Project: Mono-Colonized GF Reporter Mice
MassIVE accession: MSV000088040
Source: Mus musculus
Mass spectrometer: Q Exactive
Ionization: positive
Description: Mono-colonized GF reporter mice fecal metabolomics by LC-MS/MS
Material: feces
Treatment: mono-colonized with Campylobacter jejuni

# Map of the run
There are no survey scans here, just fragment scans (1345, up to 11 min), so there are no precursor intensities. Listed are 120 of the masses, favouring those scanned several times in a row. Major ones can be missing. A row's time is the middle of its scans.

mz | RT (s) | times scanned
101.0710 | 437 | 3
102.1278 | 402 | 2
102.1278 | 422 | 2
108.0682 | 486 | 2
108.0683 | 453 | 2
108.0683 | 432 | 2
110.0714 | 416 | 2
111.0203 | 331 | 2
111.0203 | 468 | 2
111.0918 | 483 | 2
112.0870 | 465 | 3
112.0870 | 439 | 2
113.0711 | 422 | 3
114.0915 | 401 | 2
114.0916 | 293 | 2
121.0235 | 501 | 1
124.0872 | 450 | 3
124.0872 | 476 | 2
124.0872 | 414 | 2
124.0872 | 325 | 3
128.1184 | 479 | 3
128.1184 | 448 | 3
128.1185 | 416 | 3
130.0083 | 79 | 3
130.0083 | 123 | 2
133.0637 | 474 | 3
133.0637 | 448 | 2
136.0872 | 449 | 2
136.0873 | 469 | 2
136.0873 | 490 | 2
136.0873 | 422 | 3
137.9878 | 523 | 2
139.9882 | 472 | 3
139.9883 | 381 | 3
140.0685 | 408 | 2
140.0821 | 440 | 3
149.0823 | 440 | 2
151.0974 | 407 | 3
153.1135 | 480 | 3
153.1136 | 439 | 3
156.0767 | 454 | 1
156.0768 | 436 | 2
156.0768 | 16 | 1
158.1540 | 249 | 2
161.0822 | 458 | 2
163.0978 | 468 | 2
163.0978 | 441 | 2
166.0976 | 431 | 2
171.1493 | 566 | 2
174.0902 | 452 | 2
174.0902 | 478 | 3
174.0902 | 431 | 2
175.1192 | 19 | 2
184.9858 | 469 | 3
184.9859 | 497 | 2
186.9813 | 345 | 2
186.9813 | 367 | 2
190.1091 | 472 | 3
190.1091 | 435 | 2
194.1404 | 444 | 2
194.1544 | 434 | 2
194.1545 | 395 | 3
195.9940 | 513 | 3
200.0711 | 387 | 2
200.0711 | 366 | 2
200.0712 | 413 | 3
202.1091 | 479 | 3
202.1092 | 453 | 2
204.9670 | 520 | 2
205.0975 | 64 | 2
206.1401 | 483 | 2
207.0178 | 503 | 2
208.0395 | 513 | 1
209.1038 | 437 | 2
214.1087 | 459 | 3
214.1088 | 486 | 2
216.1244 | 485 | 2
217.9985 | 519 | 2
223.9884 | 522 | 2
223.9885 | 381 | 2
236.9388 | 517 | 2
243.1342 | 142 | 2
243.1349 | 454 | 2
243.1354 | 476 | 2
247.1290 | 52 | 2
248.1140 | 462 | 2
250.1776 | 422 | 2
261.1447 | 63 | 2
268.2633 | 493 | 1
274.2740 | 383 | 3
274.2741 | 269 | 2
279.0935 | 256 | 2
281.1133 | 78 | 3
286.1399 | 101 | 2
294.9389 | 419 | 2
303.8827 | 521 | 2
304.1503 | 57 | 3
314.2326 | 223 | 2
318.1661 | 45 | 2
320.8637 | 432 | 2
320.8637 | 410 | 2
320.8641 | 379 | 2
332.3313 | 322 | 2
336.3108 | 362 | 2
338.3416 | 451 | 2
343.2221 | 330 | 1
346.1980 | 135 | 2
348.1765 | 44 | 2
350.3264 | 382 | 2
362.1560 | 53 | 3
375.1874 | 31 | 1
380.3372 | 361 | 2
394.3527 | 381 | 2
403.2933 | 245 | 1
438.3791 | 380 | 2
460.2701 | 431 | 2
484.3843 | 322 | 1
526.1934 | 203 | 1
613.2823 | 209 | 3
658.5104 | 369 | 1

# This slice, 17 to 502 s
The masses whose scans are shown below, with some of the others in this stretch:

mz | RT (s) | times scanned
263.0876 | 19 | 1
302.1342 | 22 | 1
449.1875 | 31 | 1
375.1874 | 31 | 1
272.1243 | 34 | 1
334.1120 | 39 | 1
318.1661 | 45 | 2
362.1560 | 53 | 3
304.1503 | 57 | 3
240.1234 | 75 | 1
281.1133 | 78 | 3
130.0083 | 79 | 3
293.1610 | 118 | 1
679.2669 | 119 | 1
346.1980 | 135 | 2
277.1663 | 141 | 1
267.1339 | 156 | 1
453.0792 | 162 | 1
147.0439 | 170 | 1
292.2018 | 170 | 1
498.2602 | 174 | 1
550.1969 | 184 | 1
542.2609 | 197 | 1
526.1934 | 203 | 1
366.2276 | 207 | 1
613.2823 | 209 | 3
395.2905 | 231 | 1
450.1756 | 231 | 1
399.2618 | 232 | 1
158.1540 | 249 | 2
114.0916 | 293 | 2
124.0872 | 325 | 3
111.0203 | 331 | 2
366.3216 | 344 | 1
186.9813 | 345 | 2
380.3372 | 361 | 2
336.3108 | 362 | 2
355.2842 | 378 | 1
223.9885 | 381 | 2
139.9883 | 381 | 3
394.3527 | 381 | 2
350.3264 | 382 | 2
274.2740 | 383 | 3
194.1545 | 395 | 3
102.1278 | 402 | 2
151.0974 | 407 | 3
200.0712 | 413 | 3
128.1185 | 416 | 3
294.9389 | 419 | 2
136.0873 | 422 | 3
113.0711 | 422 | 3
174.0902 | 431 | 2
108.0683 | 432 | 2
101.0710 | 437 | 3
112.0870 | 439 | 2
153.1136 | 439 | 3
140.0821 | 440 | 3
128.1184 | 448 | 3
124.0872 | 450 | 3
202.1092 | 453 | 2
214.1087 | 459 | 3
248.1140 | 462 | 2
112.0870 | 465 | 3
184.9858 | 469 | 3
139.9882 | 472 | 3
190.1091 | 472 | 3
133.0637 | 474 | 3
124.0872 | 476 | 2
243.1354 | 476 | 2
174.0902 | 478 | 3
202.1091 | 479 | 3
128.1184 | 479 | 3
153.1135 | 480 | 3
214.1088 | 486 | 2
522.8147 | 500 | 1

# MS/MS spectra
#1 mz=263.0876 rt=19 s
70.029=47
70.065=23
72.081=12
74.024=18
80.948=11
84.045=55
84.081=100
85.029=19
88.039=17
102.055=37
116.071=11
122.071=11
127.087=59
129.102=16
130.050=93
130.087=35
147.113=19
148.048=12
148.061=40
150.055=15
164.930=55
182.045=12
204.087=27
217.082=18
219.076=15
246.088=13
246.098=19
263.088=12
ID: The ion is C9H15N2O7+.

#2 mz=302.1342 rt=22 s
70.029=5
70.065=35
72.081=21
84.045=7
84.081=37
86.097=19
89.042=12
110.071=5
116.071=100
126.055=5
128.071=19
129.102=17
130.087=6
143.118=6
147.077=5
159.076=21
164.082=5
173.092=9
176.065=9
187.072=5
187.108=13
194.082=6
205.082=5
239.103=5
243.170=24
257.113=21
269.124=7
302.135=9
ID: C12H20N3O6+; most likely C12H19N3O6 as [M+H]+. No structure assigned.
Ranked candidates for C12H19N3O6 [M+H]+: Asp-Ala-Pro, CC(NC(=O)C(N)CC(=O)O)C(=O)N1CCCC1C(=O)O, p=0.47 | something else, p=0.53

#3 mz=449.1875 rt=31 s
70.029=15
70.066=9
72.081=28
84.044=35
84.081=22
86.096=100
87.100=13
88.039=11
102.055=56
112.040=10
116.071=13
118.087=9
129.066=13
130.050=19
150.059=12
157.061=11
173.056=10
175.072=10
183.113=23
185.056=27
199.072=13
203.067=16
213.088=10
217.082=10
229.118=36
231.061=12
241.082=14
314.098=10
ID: C17H29N4O10+; most likely C17H28N4O10 as [M+H]+. No structure assigned.

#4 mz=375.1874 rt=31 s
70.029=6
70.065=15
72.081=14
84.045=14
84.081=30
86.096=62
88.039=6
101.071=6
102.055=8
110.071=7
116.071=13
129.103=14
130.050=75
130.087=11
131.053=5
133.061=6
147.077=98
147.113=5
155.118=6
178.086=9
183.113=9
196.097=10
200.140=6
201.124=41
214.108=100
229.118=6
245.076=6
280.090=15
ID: C15H27N4O7+; most likely C15H26N4O7 as [M+H]+. No structure assigned.

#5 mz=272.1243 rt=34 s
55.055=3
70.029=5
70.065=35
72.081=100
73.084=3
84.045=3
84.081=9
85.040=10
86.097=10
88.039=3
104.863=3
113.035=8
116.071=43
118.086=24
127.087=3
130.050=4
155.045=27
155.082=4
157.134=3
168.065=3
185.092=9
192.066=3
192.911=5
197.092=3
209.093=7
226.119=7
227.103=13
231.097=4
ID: The ion is C11H18N3O5+.

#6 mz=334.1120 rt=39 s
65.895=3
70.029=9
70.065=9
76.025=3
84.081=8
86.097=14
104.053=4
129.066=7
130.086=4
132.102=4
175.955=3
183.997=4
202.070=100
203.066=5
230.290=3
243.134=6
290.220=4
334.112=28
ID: C12H17N5NaO5+; most likely C12H17N5O5 as [M+Na]+. No structure assigned. Likely class: Purine nucleosides.
Ranked candidates for C12H17N5O5 [M+Na]+: N2,N2-Dimethylguanosine, CN(C)c1nc2c(ncn2C2OC(CO)C(O)C2O)c(=O)[nH]1, p=0.24 | OCCNc1ncnc2c1ncn2C1OC(CO)C(O)C1O, p=0.03 | something else, p=0.73

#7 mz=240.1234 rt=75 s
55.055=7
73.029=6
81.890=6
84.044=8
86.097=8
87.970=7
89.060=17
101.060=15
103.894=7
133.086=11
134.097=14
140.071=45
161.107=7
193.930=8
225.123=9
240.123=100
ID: Tentative composition C12H18NO4+.

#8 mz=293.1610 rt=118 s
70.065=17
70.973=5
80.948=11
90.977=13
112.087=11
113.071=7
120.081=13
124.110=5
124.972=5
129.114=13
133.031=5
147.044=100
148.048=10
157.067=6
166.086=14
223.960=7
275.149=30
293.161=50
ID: Losses from the precursor: H2O to 275.149. C14H21N4O3+; most likely C14H20N4O3 as [M+H]+. No structure assigned.
Ranked candidates for C14H20N4O3 [M+H]+: N=C(N)NCC(O)CCNC(=O)C=Cc1ccc(O)cc1, p=0.44 | NC(N)=NCCC(O)CNC(=O)C=Cc1ccc(O)cc1, p=0.09 | something else, p=0.47

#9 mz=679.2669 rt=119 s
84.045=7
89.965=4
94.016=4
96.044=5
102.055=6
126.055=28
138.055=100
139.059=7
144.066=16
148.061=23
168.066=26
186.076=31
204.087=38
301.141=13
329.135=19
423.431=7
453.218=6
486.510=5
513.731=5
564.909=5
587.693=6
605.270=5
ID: [M+H]+ of C27H42N4O16. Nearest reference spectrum (NAG)(anNAM)-Ae, CC(=O)NC1C(OC2C3COC(O3)C(NC(C)=O)C2OC(C)C(=O)NC(C)C(=O)NC(CCC(=O)O)C(=O)O)OC(CO)C(O)C1O; the fit is partial, so an isomer is as likely.

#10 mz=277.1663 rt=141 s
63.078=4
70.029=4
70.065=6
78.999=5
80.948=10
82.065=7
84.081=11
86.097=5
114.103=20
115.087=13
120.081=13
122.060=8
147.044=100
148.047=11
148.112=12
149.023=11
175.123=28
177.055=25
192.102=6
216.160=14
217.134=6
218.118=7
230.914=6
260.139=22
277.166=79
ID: Losses from the precursor: NH3 to 260.139. Likely Coumaroyl agmatine, NC(N)=NCCCCNC(=O)C=Cc1ccc(O)cc1 or a close isomer (C14H20N4O2, [M+H]+).
Ranked candidates for C14H20N4O2 [M+H]+: Coumaroyl agmatine, NC(N)=NCCCCNC(=O)C=Cc1ccc(O)cc1, p=0.48 | something else, p=0.52

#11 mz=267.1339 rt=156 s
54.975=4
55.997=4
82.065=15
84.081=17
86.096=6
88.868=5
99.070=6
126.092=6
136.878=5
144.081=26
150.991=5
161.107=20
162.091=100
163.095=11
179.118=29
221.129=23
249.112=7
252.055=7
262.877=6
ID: C13H19N2O4+; most likely C13H18N2O4 as [M+H]+. No structure assigned.
Ranked candidates for C13H18N2O4 [M+H]+: CC(=O)NC(CCCCn1cccc1C=O)C(=O)O (in silico), p=0.16 | something else, p=0.84

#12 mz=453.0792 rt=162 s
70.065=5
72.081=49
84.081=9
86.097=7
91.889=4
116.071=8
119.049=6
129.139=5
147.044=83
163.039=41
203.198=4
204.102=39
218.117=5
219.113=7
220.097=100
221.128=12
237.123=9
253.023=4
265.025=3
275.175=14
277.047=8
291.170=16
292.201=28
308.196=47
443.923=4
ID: Tentative composition C21H18NaO10+. Another ion of the same compound would help confirm this. Some main peaks are unassigned, so the spectrum may be mixed.

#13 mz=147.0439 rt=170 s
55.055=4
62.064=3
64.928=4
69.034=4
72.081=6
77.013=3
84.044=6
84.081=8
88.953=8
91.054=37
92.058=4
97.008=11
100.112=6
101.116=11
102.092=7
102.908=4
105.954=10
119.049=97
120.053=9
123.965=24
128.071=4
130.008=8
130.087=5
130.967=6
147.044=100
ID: The ion is C9H7O2+.

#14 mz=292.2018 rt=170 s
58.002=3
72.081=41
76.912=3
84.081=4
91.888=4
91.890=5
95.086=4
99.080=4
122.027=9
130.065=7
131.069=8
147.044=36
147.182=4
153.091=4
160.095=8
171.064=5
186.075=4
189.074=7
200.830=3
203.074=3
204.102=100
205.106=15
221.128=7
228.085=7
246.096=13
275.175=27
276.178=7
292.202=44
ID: Losses from the precursor: NH3 to 275.175. C16H26N3O2+; most likely C16H25N3O2 as [M+H]+. No structure assigned.
Ranked candidates for C16H25N3O2 [M+H]+: NCCCCNCCCNC(=O)C=Cc1ccc(O)cc1 (in silico), p=0.10 | p-Coumaroyl spermidine, NCCCNCCCCNC(=O)C=Cc1ccc(O)cc1, p=0.08 | NCCCCNCCCNC(=O)C=Cc1cccc(O)c1 (in silico), p=0.04 | something else, p=0.78

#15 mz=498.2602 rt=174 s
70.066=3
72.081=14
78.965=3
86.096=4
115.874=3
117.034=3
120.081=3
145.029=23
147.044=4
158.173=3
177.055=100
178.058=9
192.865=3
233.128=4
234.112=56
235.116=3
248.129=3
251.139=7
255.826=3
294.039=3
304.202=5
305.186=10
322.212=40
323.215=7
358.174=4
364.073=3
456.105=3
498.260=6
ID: C27H35N3O6, [M+H]+: Di-feruloyl-spermidine or an isomer (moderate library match). COc1cc(C=CC(=O)NCCCCNCCCNC(=O)C=Cc2ccc(O)c(OC)c2)ccc1O

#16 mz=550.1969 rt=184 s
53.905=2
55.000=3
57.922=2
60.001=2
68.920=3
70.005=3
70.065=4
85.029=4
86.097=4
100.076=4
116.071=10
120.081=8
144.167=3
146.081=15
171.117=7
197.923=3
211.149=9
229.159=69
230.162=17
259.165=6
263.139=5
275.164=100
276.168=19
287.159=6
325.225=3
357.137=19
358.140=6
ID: By mass alone: 171.117 C13H15+, 146.081 C6H12NO3+, 120.081 C8H10N+, 116.071 C5H10NO2+.

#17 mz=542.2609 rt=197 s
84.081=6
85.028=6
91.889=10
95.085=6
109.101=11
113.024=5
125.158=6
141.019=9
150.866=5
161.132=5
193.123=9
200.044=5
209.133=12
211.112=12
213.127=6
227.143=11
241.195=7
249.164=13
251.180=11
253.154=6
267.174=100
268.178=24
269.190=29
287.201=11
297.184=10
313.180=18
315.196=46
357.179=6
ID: C26H40NO11+; most likely C26H36O11 as [M+NH4]+. No structure assigned.

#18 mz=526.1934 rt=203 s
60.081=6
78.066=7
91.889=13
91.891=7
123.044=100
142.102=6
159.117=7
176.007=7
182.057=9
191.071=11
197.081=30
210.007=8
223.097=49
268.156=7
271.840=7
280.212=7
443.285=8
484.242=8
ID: C24H32NO12+; most likely C24H28O12 as [M+NH4]+. No structure assigned. Likely class: Isoflavonoids.

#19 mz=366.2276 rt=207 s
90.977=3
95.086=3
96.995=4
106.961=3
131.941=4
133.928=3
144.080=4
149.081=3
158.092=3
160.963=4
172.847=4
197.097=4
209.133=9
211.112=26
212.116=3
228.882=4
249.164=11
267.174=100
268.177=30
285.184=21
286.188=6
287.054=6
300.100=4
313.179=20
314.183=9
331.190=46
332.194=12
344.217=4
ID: C20H32NO5+; most likely C20H28O5 as [M+NH4]+. No structure assigned.

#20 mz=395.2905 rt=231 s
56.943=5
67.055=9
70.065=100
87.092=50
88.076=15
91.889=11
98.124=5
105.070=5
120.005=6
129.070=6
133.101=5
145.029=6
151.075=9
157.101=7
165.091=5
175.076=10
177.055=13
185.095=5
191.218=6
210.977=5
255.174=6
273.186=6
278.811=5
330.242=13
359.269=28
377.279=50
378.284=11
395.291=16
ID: C22H39N2O4+; most likely C22H38N2O4 as [M+H]+. No structure assigned.

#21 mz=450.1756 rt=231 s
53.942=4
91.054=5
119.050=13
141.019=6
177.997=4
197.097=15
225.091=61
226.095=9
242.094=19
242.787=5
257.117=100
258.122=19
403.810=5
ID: C22H28NO9+; most likely C22H24O9 as [M+NH4]+. No structure assigned.

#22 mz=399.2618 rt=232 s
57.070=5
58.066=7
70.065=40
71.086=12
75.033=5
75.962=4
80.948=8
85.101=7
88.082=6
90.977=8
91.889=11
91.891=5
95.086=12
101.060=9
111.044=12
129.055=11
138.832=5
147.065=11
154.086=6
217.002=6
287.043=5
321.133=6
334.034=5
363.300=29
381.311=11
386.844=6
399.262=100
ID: The ion is C22H36N2NaO3+. Another ion of the same compound would help confirm this.

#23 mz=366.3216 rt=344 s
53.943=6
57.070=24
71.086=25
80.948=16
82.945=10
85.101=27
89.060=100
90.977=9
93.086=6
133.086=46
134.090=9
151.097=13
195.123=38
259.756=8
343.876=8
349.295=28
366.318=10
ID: C19H44NO5+; most likely C19H40O5 as [M+NH4]+. No structure assigned.
Ranked candidates for C19H40O5 [M+NH4]+: 2-[2-[2-(2-undecoxyethoxy)ethoxy]ethoxy]ethanol, CCCCCCCCCCCOCCOCCOCCOCCO, p=0.50 | 2-[2-[2-[2-(9-methyldecoxy)ethoxy]ethoxy]ethoxy]ethanol, CC(C)CCCCCCCCOCCOCCOCCOCCO, p=0.04 | something else, p=0.46

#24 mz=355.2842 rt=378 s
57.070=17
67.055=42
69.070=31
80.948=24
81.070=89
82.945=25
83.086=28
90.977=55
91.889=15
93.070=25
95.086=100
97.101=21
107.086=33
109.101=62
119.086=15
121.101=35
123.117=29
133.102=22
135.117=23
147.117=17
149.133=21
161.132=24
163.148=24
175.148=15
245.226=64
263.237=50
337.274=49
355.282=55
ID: Level 3: C21H38O4 | [M+H]+ | MG 18:2 or isomer. The chain is known only by its carbons and double bonds.

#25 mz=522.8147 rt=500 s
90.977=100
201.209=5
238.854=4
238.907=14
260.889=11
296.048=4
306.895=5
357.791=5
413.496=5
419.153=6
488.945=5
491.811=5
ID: Likely inorganic or metal-containing ion.

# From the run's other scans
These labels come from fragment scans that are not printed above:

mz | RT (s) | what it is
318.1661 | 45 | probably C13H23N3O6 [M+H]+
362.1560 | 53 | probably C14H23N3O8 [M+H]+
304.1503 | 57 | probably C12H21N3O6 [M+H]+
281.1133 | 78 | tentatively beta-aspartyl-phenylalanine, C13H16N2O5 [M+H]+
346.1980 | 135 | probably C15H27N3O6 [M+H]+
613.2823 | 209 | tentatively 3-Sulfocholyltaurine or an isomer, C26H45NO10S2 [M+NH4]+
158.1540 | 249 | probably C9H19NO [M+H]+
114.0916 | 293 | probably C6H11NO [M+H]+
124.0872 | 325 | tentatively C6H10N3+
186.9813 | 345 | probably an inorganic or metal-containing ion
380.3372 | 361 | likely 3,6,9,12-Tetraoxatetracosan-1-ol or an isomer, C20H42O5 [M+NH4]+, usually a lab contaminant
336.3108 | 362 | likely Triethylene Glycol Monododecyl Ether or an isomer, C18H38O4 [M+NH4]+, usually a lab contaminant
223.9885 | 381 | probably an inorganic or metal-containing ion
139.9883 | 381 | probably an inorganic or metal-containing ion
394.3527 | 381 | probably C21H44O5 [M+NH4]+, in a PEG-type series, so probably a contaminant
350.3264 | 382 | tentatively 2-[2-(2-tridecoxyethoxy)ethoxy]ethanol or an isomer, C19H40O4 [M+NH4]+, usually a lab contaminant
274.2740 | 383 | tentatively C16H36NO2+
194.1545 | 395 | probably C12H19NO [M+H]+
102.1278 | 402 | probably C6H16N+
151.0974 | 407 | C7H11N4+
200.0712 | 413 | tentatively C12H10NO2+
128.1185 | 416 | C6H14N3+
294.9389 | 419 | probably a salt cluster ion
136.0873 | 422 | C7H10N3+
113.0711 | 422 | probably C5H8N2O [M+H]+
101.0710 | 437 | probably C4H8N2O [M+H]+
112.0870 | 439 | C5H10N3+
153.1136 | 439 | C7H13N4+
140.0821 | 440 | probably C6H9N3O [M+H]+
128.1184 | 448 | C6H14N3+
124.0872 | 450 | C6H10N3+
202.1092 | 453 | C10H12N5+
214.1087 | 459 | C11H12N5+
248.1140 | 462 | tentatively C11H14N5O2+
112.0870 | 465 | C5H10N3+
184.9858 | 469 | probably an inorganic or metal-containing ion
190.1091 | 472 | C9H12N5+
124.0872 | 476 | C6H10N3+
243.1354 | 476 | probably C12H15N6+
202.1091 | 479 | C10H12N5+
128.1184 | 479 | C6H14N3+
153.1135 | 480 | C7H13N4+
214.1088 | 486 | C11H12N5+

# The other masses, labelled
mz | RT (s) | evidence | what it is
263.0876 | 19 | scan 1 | C9H15N2O7+
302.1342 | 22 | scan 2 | probably C12H19N3O6 [M+H]+
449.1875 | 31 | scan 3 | probably C17H28N4O10 [M+H]+
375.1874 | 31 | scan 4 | probably C15H26N4O7 [M+H]+
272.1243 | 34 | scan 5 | C11H18N3O5+
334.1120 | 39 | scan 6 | probably C12H17N5O5 [M+Na]+
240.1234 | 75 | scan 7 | tentatively C12H18NO4+
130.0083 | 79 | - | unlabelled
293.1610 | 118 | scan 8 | probably C14H20N4O3 [M+H]+
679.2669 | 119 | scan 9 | tentatively (NAG)(anNAM)-Ae or an isomer, C27H42N4O16 [M+H]+
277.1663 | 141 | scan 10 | likely Coumaroyl agmatine or an isomer, C14H20N4O2 [M+H]+
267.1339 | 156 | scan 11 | probably C13H18N2O4 [M+H]+
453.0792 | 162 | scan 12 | tentatively C21H18NaO10+ (the spectrum may be mixed)
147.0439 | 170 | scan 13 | C9H7O2+
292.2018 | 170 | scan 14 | probably C16H25N3O2 [M+H]+
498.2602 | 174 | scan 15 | tentatively Di-feruloyl-spermidine or an isomer, C27H35N3O6 [M+H]+
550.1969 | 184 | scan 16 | unlabelled
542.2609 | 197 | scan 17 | probably C26H36O11 [M+NH4]+
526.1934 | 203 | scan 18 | probably C24H28O12 [M+NH4]+
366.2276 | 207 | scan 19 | probably C20H28O5 [M+NH4]+
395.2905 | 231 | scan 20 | probably C22H38N2O4 [M+H]+
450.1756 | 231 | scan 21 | probably C22H24O9 [M+NH4]+
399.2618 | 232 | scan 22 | probably C22H36N2NaO3+
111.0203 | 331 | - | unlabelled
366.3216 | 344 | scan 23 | probably C19H40O5 [M+NH4]+
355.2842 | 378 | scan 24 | tentatively MG 18:2 or an isomer, C21H38O4 [M+H]+
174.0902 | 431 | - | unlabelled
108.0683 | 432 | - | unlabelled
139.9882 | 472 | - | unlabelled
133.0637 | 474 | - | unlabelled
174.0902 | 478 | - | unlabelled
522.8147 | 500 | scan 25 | probably an inorganic or metal-containing ion